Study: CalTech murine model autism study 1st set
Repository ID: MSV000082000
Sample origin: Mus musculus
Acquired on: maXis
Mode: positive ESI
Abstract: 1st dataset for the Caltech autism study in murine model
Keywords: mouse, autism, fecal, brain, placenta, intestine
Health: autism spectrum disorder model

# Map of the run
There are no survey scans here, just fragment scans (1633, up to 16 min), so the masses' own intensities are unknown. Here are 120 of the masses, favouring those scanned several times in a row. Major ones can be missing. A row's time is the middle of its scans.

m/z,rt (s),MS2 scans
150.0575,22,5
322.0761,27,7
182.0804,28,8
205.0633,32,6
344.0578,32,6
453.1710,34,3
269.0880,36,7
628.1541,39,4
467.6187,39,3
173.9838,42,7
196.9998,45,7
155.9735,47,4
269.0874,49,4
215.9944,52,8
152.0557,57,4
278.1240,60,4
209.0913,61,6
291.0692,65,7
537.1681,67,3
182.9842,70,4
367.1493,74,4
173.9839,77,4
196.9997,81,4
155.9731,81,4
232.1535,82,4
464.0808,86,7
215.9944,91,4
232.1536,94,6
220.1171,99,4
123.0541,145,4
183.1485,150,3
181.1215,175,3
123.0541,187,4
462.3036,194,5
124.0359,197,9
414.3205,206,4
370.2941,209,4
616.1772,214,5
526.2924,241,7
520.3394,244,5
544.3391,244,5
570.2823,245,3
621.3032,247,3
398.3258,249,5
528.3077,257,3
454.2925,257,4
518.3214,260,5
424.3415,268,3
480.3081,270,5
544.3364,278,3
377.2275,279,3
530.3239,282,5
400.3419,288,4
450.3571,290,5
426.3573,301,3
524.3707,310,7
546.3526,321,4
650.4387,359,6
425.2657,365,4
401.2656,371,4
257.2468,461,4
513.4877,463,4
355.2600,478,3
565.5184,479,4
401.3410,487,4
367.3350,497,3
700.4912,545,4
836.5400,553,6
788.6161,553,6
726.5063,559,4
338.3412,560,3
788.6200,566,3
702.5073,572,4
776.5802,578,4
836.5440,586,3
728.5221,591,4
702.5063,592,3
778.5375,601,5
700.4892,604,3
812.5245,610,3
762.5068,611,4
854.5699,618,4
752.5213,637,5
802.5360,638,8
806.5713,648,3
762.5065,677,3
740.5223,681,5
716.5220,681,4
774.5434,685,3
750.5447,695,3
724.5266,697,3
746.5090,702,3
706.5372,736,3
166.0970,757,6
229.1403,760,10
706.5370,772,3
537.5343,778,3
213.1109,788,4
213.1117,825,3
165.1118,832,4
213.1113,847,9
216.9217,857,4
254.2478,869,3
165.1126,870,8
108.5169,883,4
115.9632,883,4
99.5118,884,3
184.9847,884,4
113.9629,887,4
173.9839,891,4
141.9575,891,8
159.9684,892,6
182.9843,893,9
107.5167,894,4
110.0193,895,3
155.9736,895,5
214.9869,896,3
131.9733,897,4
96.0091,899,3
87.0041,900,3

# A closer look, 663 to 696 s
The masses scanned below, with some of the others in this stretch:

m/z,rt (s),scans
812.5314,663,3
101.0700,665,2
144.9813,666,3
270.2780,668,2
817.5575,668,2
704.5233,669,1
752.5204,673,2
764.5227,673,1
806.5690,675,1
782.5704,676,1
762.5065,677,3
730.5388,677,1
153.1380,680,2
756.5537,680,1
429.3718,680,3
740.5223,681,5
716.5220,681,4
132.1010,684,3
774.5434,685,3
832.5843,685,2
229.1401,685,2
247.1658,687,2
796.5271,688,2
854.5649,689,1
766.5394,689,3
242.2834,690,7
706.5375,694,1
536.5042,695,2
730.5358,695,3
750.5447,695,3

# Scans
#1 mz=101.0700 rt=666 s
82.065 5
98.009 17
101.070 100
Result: Best ion formula, uncertain: C4H9N2O+. This scan alone may not settle the call.

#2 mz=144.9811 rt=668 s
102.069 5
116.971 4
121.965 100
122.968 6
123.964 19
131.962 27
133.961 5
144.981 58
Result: Likely inorganic or metal-containing ion.

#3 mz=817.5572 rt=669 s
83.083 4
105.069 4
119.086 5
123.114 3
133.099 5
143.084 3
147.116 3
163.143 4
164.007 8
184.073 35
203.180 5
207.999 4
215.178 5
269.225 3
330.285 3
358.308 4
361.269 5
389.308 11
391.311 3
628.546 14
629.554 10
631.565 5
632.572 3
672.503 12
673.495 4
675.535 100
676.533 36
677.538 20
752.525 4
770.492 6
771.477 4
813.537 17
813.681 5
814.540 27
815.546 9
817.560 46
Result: Best ion formula, uncertain: C47H79NO8P+. What was isolated is the M+1 isotope of that ion.

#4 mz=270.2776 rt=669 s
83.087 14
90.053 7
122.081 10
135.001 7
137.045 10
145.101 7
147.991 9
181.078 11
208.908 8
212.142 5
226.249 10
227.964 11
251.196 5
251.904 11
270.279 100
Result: Best ion formula, uncertain: C17H36NO+. This scan alone may not settle the call.

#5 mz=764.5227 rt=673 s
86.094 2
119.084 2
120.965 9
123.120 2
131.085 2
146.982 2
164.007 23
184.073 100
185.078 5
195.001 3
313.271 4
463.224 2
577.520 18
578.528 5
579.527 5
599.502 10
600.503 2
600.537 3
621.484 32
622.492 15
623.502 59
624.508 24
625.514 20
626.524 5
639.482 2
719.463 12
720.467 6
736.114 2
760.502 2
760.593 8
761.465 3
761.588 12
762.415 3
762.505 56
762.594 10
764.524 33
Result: Best ion formula, uncertain: C43H75NO8P+. Class: Glycerophospholipids.
Peak assignments:
  184.073 C5H15NO4P+
  313.271 C19H37O3+
  577.520 C40H67NO+•
  599.502 C39H67O4+ (loss of C4H8NO4P)
  622.492 C37H69NO4P+ (loss of C6H6O4)
  623.502 C41H67O4+ (loss of C2H8NO4P)
  625.514 C41H69O4+ (loss of C2H6NO4P)
  719.463 C41H68O8P+ (loss of C2H7N)
  764.524 C43H75NO8P+ (precursor)

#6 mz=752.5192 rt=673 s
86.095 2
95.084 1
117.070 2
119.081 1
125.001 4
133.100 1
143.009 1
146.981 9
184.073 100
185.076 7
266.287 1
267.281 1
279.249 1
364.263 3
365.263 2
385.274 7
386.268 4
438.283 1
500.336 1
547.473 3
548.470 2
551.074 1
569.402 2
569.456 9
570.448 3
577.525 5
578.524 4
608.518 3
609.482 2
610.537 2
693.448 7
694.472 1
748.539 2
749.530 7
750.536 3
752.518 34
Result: Composition C40H76NNaO8P+; not identified further. Class: Glycerophospholipids. This scan alone may not settle the call.
Peak assignments:
  146.981 C2H5NaO4P+
  385.274 C25H37O3+
  569.456 C37H61O4+
  752.518 C40H76NNaO8P+ (precursor)

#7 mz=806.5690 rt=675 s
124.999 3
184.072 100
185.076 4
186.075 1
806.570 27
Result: C46H81NO8P+; most likely C46H80NO8P as [M+H]+. No structure assigned. This scan alone may not settle the call.
Peak assignments:
  184.072 C5H15NO4P+
  806.570 C46H81NO8P+ (precursor)

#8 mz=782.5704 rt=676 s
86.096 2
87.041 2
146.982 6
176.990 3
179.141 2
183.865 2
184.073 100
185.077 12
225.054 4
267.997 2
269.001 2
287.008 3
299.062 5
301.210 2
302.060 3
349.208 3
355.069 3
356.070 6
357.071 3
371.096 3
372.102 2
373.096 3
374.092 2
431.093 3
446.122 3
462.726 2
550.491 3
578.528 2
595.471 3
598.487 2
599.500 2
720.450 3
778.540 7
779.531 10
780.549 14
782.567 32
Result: Likely the lipid PC 36:4 (C44H80NO8P, [M+H]+).
Peak assignments:
  184.073 C5H15NO4P+
  782.567 C44H81NO8P+ (precursor)

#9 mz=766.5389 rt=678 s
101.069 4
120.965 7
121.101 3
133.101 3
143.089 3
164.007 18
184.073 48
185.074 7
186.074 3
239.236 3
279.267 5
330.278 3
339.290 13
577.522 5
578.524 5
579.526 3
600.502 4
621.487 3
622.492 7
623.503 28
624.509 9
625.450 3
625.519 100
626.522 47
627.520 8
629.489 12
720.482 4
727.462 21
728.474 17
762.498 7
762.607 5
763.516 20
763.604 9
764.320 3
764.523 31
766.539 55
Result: Best ion formula, uncertain: C43H77NO8P+. Class: Glycerophospholipids.
Peak assignments:
  184.073 C5H15NO4P+
  279.267 C19H35O+
  339.290 C24H37N+•
  622.492 C37H69NO4P+ (loss of C6H8O4)
  623.503 C41H67O4+
  624.509 C37H71NO4P+ (loss of C6H6O4)
  625.519 C41H69O4+ (loss of C2H8NO4P)
  629.489 C36H70O6P+ (loss of C7H7NO2)
  766.539 C43H77NO8P+ (precursor)

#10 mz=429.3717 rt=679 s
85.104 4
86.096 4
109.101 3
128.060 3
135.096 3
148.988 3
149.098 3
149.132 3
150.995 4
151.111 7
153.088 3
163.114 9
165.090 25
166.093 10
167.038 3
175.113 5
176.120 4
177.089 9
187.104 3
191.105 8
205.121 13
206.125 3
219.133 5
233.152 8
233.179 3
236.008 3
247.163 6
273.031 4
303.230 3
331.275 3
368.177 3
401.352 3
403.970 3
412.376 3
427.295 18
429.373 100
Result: By mass alone: 151.111 C10H15O+, 149.132 C11H17+, 109.101 C8H13+, 86.096 C5H12N+. Formula: undetermined. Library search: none.

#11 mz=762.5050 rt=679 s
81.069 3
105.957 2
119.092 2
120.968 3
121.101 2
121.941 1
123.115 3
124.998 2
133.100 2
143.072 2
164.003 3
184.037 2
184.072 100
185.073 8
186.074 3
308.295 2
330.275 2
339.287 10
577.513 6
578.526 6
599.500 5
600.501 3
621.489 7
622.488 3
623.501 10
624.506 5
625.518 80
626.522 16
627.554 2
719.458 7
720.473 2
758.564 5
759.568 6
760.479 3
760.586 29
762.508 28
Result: Best ion formula, uncertain: C41H74NNaO8P+. Another ion of the same compound would help confirm this.
Peak assignments:
  719.458 C39H69NaO8P+ (loss of C2H5N)
  762.508 C41H74NNaO8P+ (precursor)

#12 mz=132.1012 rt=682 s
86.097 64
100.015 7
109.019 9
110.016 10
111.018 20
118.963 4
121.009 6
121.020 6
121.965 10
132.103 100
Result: Precursor loses CH2O2 to 86.097. By mass alone: 86.097 C5H12N+. Formula: undetermined. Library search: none.

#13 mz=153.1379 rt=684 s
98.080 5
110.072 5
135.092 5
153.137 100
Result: Composition C9H17N2+; not identified further.

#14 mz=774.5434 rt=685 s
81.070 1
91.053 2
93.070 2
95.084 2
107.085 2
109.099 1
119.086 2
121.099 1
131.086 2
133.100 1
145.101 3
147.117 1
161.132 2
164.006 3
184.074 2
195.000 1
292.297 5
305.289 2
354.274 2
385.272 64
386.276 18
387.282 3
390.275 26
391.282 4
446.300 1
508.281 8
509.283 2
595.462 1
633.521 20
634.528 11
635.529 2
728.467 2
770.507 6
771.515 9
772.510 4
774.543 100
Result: C45H76NO7P, [M+H]+: PE O-40:8 or an isomer (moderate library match). Class: ether phosphatidylethanolamine.
Peak assignments:
  81.070 C6H9+
  91.053 C7H7+
  93.070 C7H9+
  107.085 C8H11+
  119.086 C9H11+
  121.099 C9H13+
  131.086 C10H11+
  133.100 C10H13+
  145.101 C11H13+
  147.117 C11H15+
  161.132 C12H17+
  292.297 C20H38N+
  508.281 C27H43NO6P+
  633.521 C43H69O3+ (loss of C2H8NO4P)
  774.543 C45H77NO7P+ (precursor)

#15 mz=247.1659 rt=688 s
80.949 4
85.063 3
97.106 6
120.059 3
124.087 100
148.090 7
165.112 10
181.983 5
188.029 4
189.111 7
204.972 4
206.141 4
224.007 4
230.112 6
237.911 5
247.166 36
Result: Composition C12H19N6+; not identified further. This scan alone may not settle the call.
Peak assignments:
  124.087 C6H10N3+ (loss of C6H9N3)
  165.112 C8H13N4+ (loss of C4H6N2)
  189.111 C10H13N4+ (loss of C2H6N2)
  247.166 C12H19N6+ (precursor)

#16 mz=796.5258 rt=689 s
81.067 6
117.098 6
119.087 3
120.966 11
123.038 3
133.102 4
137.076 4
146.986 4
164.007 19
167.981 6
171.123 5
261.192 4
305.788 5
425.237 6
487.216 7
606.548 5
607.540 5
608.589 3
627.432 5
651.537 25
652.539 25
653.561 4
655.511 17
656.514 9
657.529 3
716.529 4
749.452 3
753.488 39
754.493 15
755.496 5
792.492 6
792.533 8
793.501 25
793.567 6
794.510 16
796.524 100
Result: Appears at about the same time as scan 14, and together they fit one molecule, C45H76NO7P, as [M+H]+ there and [M+Na]+ here. The ion is then C45H76NNaO7P+.

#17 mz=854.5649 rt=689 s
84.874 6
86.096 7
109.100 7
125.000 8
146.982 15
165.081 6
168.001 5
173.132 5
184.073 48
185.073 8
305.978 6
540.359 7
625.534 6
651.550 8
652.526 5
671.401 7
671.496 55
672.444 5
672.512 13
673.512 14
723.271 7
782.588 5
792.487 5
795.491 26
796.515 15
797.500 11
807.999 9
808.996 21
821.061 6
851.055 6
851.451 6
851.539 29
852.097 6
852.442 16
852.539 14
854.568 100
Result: A weak lead: PC 40:7, C48H82NO8P, [M+Na]+.
Peak assignments:
  86.096 C5H12N+
  109.100 C8H13+
  146.982 C2H5NaO4P+
  173.132 C13H17+
  540.359 C33H51NO3P+
  795.491 C45H73NaO8P+ (loss of C3H9N)
  797.500 C45H75NaO8P+ (loss of C3H7N)
  854.568 C48H82NNaO8P+ (precursor)

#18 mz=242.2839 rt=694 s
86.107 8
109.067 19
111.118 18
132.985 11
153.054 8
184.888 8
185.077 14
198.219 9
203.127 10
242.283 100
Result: Composition C16H36N+; not identified further.

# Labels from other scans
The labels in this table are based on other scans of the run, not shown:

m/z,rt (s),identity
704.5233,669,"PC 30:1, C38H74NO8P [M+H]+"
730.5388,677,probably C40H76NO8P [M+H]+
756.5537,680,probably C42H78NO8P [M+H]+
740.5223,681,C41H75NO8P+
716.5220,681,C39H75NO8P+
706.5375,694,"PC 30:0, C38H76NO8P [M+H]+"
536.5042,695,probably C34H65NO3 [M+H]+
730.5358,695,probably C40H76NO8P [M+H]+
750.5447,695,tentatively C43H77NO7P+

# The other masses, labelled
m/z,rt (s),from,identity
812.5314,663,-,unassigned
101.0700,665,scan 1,tentatively C4H9N2O+
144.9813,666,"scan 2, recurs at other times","probably an inorganic or metal-containing ion (perhaps background, or a peak's tail)"
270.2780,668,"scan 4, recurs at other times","tentatively C17H36NO+ (perhaps background, or a peak's tail)"
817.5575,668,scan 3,perhaps an isotope peak of C47H79NO8P+
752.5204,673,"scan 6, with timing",probably [M+Na]+ of the molecule that gives 730.5388 (C40H76NO8P)
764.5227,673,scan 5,tentatively C43H75NO8P+
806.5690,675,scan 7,probably C46H80NO8P [M+H]+
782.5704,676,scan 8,"likely PC 36:4, C44H80NO8P [M+H]+"
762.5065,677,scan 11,tentatively C41H74NNaO8P+
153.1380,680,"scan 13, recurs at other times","probably C9H17N2+ (perhaps background, or a peak's tail)"
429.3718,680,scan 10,unassigned
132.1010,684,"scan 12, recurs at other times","unassigned (perhaps background, or a peak's tail)"
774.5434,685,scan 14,"tentatively PE O-40:8 or an isomer, C45H76NO7P [M+H]+"
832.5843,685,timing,probably [M+H]+ of the molecule that gives 854.5649 (tentatively PC 40:7)
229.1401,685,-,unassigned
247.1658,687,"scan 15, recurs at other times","probably C12H19N6+ (perhaps background, or a peak's tail)"
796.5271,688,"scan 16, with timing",probably [M+Na]+ of the molecule that gives 774.5434 (tentatively PE O-40:8 or an isomer)
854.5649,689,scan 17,"tentatively PC 40:7, C48H82NO8P [M+Na]+"
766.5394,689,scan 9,tentatively C43H77NO8P+
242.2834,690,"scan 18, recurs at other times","probably C16H36N+ (perhaps background, or a peak's tail)"

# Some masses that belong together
- At 677 s, 2 masses probably come from one molecule, C40H76NO8P: 730.5388 [M+H]+ and 752.5204 [M+Na]+.
- At 685 s, 2 masses probably come from one molecule, tentatively PE O-40:8 or an isomer (C45H76NO7P): 774.5434 [M+H]+ and 796.5271 [M+Na]+.
- At 689 s, 2 masses probably come from one molecule, tentatively PC 40:7 (C48H82NO8P): 854.5649 [M+Na]+ and 832.5843 [M+H]+.